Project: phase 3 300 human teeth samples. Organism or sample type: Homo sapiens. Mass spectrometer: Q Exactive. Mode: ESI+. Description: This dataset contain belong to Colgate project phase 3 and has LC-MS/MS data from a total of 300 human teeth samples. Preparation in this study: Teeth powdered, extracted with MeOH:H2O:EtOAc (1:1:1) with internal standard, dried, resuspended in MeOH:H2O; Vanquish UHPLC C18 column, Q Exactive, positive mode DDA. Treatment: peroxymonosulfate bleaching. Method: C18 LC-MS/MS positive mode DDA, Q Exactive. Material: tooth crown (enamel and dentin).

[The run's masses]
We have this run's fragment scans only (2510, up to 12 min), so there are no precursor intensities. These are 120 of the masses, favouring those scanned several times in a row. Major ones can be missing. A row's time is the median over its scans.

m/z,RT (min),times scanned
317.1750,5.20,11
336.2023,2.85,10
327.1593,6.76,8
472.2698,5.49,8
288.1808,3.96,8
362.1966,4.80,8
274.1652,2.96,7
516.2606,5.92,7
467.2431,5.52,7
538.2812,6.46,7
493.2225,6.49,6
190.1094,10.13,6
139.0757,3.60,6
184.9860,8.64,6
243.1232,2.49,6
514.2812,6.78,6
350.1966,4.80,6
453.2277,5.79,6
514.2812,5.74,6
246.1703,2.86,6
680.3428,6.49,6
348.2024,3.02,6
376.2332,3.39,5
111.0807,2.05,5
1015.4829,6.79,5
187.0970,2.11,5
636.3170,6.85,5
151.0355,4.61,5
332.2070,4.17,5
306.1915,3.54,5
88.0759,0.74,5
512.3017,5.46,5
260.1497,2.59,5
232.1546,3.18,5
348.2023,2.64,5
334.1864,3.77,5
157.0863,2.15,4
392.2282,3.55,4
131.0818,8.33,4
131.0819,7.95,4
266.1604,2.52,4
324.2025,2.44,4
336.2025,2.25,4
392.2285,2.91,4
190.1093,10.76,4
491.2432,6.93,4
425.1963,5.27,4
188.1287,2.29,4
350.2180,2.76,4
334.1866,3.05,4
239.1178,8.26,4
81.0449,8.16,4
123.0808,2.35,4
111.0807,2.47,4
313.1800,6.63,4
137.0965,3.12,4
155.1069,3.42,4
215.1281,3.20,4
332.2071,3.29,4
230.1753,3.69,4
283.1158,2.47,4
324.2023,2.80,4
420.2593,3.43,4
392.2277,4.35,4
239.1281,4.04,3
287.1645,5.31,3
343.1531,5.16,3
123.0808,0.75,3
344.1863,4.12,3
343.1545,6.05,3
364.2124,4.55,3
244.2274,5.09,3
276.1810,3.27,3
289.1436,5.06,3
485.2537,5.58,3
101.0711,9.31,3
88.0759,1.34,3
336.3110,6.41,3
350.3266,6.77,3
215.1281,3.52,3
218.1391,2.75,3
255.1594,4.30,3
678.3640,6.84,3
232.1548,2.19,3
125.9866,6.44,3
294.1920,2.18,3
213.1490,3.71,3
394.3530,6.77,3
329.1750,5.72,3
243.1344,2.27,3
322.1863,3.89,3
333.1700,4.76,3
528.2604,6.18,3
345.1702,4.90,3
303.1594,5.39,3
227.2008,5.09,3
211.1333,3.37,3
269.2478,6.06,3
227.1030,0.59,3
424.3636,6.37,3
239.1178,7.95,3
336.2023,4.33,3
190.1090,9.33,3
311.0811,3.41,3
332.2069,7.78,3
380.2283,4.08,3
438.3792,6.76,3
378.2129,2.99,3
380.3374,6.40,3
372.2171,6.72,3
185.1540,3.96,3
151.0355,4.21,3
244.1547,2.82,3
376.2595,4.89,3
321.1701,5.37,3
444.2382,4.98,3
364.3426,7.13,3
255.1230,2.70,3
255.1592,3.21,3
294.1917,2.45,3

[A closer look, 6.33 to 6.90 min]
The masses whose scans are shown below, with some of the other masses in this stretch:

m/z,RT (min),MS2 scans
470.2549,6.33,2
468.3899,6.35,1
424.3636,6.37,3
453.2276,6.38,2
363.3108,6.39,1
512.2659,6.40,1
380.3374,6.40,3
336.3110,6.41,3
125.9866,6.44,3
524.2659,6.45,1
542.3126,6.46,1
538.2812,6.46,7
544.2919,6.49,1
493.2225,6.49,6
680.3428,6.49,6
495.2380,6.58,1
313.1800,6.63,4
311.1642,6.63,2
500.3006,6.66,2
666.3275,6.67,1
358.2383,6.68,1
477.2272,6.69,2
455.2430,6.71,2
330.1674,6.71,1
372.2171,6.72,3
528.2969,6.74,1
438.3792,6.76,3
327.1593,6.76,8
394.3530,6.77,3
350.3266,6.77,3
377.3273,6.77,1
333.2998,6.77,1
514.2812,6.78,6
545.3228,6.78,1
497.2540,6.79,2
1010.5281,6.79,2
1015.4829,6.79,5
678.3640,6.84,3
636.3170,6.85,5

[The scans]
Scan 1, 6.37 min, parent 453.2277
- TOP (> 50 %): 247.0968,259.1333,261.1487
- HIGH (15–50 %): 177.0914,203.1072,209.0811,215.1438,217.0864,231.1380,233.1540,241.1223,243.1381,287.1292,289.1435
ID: Fragment formulas: 289.1435 C17H21O4+, 287.1292 C17H19O4+, 261.1487 C16H21O3+, 259.1333 C16H19O3+, 247.0968 C14H15O4+, 215.1438 C15H19O+. Best ion formula, uncertain: C27H33O6+.

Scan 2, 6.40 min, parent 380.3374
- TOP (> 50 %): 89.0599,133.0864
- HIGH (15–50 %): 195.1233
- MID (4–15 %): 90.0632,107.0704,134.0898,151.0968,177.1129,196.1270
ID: [M+NH4]+ of C20H42O5; a weak lead is 3,6,9,12-Tetraoxatetracosan-1-ol, CCCCCCCCCCCCOCCOCCOCCOCCO or something close to it.

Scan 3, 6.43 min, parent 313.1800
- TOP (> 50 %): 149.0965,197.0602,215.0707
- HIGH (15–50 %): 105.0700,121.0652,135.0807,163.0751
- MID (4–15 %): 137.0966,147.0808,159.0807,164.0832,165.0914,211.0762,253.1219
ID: Likely formula C20H24O3 ([M+H]+, ion C20H25O3+).

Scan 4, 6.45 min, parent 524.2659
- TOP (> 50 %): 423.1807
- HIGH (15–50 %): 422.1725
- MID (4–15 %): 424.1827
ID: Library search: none. Candidate ion formulas, none certain: C30H38NO7+ 0.33.

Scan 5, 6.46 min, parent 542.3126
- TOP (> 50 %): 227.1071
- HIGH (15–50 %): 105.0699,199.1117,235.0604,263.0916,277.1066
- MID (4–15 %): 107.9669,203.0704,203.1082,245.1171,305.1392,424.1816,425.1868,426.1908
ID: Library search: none. Formula: undetermined. By mass alone: 105.0699 C8H9+.

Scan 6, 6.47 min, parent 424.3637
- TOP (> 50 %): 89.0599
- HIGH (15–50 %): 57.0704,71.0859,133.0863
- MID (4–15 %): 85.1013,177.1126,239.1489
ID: Fragment formulas: 71.0859 C5H11+, 57.0704 C4H9+. [M+NH4]+ of C22H46O6; a weak lead is Laureth-5, CCCCCCCCCCCCOCCOCCOCCOCCOCCO or something close to it. Likely class: Organooxygen compounds.

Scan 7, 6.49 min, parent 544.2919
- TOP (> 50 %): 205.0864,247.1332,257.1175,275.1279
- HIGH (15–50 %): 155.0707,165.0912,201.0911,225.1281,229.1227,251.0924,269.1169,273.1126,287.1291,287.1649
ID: Likely formula C30H38O8 ([M+NH4]+, ion C30H42NO8+).

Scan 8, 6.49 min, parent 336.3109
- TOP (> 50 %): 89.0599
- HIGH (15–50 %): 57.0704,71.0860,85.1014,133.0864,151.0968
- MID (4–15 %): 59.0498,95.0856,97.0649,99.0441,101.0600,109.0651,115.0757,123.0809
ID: Fragments: 151.0968 C6H15O4+, 71.0860 C5H11+, 57.0704 C4H9+. [M+NH4]+ of C18H38O4; probably Triethylene Glycol Monododecyl Ether, CCCCCCCCCCCCOCCOCCOCCO or a near isomer.

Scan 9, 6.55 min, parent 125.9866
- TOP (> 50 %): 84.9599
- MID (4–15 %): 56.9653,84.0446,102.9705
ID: Probably not a sample metabolite as such: calcium adduct ion, CaC3H4NO2+.

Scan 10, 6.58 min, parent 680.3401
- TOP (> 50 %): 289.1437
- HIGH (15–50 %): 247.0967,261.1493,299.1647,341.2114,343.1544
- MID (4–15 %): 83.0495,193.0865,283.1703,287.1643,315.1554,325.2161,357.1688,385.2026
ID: Fragments: 341.2114 C22H29O3+, 289.1437 C17H21O4+. Best ion formula, uncertain: C38H50NO10+.

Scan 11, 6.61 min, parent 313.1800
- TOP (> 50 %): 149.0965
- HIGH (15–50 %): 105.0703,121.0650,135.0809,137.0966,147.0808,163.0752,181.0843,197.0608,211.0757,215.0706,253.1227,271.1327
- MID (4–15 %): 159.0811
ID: The ion is C20H25O3+.

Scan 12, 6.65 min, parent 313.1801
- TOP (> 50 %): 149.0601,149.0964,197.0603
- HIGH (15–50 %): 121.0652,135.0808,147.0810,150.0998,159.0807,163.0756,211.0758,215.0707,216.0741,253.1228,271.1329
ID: Likely formula C20H24O3 ([M+H]+, ion C20H25O3+).

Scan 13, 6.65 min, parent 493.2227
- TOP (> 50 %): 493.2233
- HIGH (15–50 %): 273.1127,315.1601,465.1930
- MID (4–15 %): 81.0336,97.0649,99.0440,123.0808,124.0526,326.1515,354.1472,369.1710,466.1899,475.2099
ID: Best ion formula, uncertain: C29H33O7+.

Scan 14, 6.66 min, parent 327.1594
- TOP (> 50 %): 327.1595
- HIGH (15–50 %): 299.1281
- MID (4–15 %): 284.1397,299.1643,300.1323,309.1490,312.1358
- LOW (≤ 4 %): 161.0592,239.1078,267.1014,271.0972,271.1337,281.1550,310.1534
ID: The ion is C20H23O4+.

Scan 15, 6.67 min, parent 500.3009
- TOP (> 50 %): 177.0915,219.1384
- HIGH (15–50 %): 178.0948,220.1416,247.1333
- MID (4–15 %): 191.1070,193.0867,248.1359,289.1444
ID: Best ion formula, uncertain: C29H42NO6+.

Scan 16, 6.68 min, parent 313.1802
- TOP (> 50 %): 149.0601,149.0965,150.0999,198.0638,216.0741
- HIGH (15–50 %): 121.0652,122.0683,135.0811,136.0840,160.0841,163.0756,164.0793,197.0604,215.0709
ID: Fragments: 215.0709 C13H11O3+, 149.0965 C10H13O+, 149.0601 C9H9O2+. Best ion formula, uncertain: C20H25O3+. Some main peaks are unassigned, so the spectrum may be mixed.

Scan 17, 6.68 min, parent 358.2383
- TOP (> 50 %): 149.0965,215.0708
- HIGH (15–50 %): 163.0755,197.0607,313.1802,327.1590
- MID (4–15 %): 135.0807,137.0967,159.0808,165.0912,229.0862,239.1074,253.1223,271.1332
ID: Peaks explained: 313.1802 C20H25O3+, 271.1332 C17H19O3+, 215.0708 C13H11O3+, 163.0755 C10H11O2+, 159.0808 C11H11O+, 149.0965 C10H13O+. Best ion formula, uncertain: C22H32NO3+.

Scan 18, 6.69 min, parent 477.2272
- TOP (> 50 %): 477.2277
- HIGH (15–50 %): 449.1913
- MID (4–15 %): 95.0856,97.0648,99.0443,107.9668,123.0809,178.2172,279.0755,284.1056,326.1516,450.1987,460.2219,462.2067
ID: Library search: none. Formula: undetermined. By mass alone: 99.0443 C5H7O2+, 97.0648 C6H9O+, 95.0856 C7H11+.

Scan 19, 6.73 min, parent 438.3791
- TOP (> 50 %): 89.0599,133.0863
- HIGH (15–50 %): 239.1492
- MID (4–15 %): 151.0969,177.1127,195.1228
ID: Assigned product ions: 239.1492 C10H23O6+, 195.1228 C8H19O5+. Likely formula C23H48O6 ([M+NH4]+, ion C23H52NO6+).
Possible structures for C23H48O6 [M+NH4]+ (probability):
- 2-[2-[2-[2-(2-tridecoxyethoxy)ethoxy]ethoxy]ethoxy]ethanol, CCCCCCCCCCCCCOCCOCCOCCOCCOCCO: 13%
- CCCCCCCCCCCC(C)OCCOCCOCCOCCOCCO (in silico): 8%
- CCCCCCCC(CCCCC)OCCOCCOCCOCCOCCO: 3%
- other: 76%

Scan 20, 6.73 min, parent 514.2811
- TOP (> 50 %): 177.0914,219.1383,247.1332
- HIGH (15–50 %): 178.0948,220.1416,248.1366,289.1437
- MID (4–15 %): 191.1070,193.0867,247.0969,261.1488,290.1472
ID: [M+NH4]+ of C29H36O7; probably C=C(C)C(=O)OCCOCCOc1ccc(C(C)(C)c2ccc(OCCOC(=O)C(=C)C)cc2)cc1 or a near isomer. A better scan would help confirm this.
Possible structures for C29H36O7 [M+NH4]+ (probability):
- C=C(C)C(=O)OCCOCCOc1ccc(C(C)(C)c2ccc(OCCOC(=O)C(=C)C)cc2)cc1: 36%
- other: 64%

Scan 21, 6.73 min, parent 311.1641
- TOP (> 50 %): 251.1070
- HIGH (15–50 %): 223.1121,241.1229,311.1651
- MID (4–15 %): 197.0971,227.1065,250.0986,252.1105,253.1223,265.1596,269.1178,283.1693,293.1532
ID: The ion is C20H23O3+.

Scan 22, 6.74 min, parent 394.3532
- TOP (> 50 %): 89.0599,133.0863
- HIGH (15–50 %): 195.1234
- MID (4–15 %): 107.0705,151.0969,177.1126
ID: Likely formula C21H44O5 ([M+NH4]+, ion C21H48NO5+). Likely class: Organooxygen compounds.
Possible structures for C21H44O5 [M+NH4]+ (probability):
- 2-[2-[2-(2-tridecoxyethoxy)ethoxy]ethoxy]ethanol, CCCCCCCCCCCCCOCCOCCOCCOCCO: 13%
- 2-[2-[2-(2-tridecan-7-yloxyethoxy)ethoxy]ethoxy]ethanol, CCCCCCC(CCCCCC)OCCOCCOCCOCCO: 6%
- CCCCCCCCCCCC(C)OCCOCCOCCOCCO (in silico): 4%
- other: 77%

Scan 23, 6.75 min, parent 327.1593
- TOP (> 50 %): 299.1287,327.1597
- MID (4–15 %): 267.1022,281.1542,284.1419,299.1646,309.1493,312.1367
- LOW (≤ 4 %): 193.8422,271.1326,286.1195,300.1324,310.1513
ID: Assigned product ions: 309.1493 C20H21O3+, 299.1287 C18H19O4+. The ion is C20H23O4+.

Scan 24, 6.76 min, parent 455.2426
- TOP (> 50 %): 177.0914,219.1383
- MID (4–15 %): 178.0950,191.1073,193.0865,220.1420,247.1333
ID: Best ion formula, uncertain: C27H35O6+.

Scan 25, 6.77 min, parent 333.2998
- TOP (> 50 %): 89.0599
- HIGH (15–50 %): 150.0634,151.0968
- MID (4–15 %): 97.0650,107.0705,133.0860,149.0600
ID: Assigned ions: 151.0968 C6H15O4+, 107.0705 C4H11O3+, 97.0650 C6H9O+. [M+H]+ of C19H40O4; a weak lead is 2-[2-(2-tridecoxyethoxy)ethoxy]ethanol, CCCCCCCCCCCCCOCCOCCOCCO or something close to it.

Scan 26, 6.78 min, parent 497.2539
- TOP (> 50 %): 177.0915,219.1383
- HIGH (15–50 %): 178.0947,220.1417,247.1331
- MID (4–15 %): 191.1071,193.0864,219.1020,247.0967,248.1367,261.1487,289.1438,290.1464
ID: Comes out with scan 20, and together they fit one molecule, C29H36O7, as [M+NH4]+ there and [M+H]+ here. That would make the ion C29H37O7+.

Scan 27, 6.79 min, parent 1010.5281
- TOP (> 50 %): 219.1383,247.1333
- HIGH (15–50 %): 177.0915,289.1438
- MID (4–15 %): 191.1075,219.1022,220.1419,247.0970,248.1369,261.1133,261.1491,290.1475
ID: Comes out with scan 20, and together they fit one molecule, C29H36O7, as [M+NH4]+ there and [2M+NH4]+ here. That would make the ion C58H76NO14+.

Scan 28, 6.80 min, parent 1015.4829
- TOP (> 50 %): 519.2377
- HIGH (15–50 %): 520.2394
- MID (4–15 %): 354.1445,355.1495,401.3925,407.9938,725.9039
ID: Elutes with scan 20, and the two masses fit one molecule, C29H36O7, as [M+NH4]+ there and [2M+Na]+ here. That would make the ion C58H72NaO14+.

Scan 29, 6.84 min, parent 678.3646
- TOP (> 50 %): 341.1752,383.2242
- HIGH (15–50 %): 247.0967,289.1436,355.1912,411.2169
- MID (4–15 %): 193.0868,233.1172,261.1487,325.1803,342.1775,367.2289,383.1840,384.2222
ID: Assigned product ions: 383.2242 C24H31O4+, 341.1752 C21H25O4+, 289.1436 C17H21O4+. Best ion formula, uncertain: C39H52NO9+.

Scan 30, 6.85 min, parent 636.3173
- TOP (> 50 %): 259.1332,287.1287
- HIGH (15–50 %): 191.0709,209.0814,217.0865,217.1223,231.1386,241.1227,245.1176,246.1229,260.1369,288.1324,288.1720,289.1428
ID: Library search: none. Formula: undetermined.

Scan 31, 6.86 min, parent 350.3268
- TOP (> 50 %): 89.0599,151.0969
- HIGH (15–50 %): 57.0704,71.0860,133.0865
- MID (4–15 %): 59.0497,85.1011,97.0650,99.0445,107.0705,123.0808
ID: Appears at about the same time as scan 25, and together they fit one molecule, C19H40O4, as [M+H]+ there and [M+NH4]+ here. Fragment formulas: 151.0969 C6H15O4+, 71.0860 C5H11+. [M+NH4]+ of C19H40O4; a weak lead is 2-[2-(2-tridecoxyethoxy)ethoxy]ethanol, CCCCCCCCCCCCCOCCOCCOCCO or something close to it.

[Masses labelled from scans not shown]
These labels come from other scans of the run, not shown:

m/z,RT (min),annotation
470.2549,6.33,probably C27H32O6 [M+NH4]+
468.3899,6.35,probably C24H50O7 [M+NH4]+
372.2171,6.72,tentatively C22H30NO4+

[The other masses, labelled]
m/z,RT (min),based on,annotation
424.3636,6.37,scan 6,"tentatively Laureth-5 or an isomer, C22H46O6 [M+NH4]+, usually a lab contaminant"
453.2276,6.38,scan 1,tentatively C27H33O6+
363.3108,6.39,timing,"probably [M+H]+ of the molecule that gives 380.3374 (tentatively 3,6,9,12-Tetraoxatetracosan-1-ol or an isomer), usually a lab contaminant"
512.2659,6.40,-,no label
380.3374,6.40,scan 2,"tentatively 3,6,9,12-Tetraoxatetracosan-1-ol or an isomer, C20H42O5 [M+NH4]+, usually a lab contaminant"
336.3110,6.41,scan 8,"likely Triethylene Glycol Monododecyl Ether or an isomer, C18H38O4 [M+NH4]+, usually a lab contaminant"
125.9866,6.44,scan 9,probably a calcium adduct ion
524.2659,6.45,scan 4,no label
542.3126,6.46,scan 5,no label
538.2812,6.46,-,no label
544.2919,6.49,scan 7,probably C30H38O8 [M+NH4]+
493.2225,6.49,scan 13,tentatively C29H33O7+
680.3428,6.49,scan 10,tentatively C38H50NO10+
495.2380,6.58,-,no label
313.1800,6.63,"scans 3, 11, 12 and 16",probably C20H24O3 [M+H]+
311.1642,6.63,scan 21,C20H23O3+
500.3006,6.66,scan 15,tentatively C29H42NO6+
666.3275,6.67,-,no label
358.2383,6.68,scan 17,tentatively C22H32NO3+
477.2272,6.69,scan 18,no label
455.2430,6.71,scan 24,tentatively C27H35O6+
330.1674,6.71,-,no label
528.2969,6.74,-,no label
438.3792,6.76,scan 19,probably C23H48O6 [M+NH4]+
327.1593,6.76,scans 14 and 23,C20H23O4+
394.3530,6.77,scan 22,probably C21H44O5 [M+NH4]+
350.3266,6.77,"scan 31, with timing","probably [M+NH4]+ of the molecule that gives 333.2998 (tentatively 2-[2-(2-tridecoxyethoxy)ethoxy]ethanol or an isomer), usually a lab contaminant"
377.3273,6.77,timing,probably [M+H]+ of the molecule that gives 394.3530 (C21H44O5)
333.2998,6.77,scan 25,"tentatively 2-[2-(2-tridecoxyethoxy)ethoxy]ethanol or an isomer, C19H40O4 [M+H]+, usually a lab contaminant"
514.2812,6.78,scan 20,"likely C=C(C)C(=O)OCCOCCOc1ccc(C(C)(C)c2ccc(OCCOC(=O)C(=C)C)cc2)cc1 or an isomer, C29H36O7 [M+NH4]+, usually a lab contaminant"
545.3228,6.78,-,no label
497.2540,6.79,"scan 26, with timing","probably [M+H]+ of the molecule that gives 514.2812 (C29H36O7), usually a lab contaminant"
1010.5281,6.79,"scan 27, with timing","probably [2M+NH4]+ of the molecule that gives 514.2812 (C29H36O7), usually a lab contaminant"
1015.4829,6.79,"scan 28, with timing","probably [2M+Na]+ of the molecule that gives 514.2812 (C29H36O7), usually a lab contaminant"
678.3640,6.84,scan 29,tentatively C39H52NO9+
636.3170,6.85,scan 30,no label

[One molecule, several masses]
- At 6.40 min, 2 masses probably come from one molecule, tentatively 3,6,9,12-Tetraoxatetracosan-1-ol or an isomer (C20H42O5), usually a lab contaminant: 380.3374 [M+NH4]+ and 363.3108 [M+H]+.
- At 6.77 min, 2 masses probably come from one molecule, C21H44O5: 394.3530 [M+NH4]+ and 377.3273 [M+H]+.
- At 6.77 min, 2 masses probably come from one molecule, tentatively 2-[2-(2-tridecoxyethoxy)ethoxy]ethanol or an isomer (C19H40O4), usually a lab contaminant: 333.2998 [M+H]+ and 350.3266 [M+NH4]+.
- At 6.78 min, 4 masses probably come from one molecule, likely C=C(C)C(=O)OCCOCCOc1ccc(C(C)(C)c2ccc(OCCOC(=O)C(=C)C)cc2)cc1 or an isomer (C29H36O7), usually a lab contaminant: 514.2812 [M+NH4]+, 497.2540 [M+H]+, 1015.4829 [2M+Na]+ and 1010.5281 [2M+NH4]+.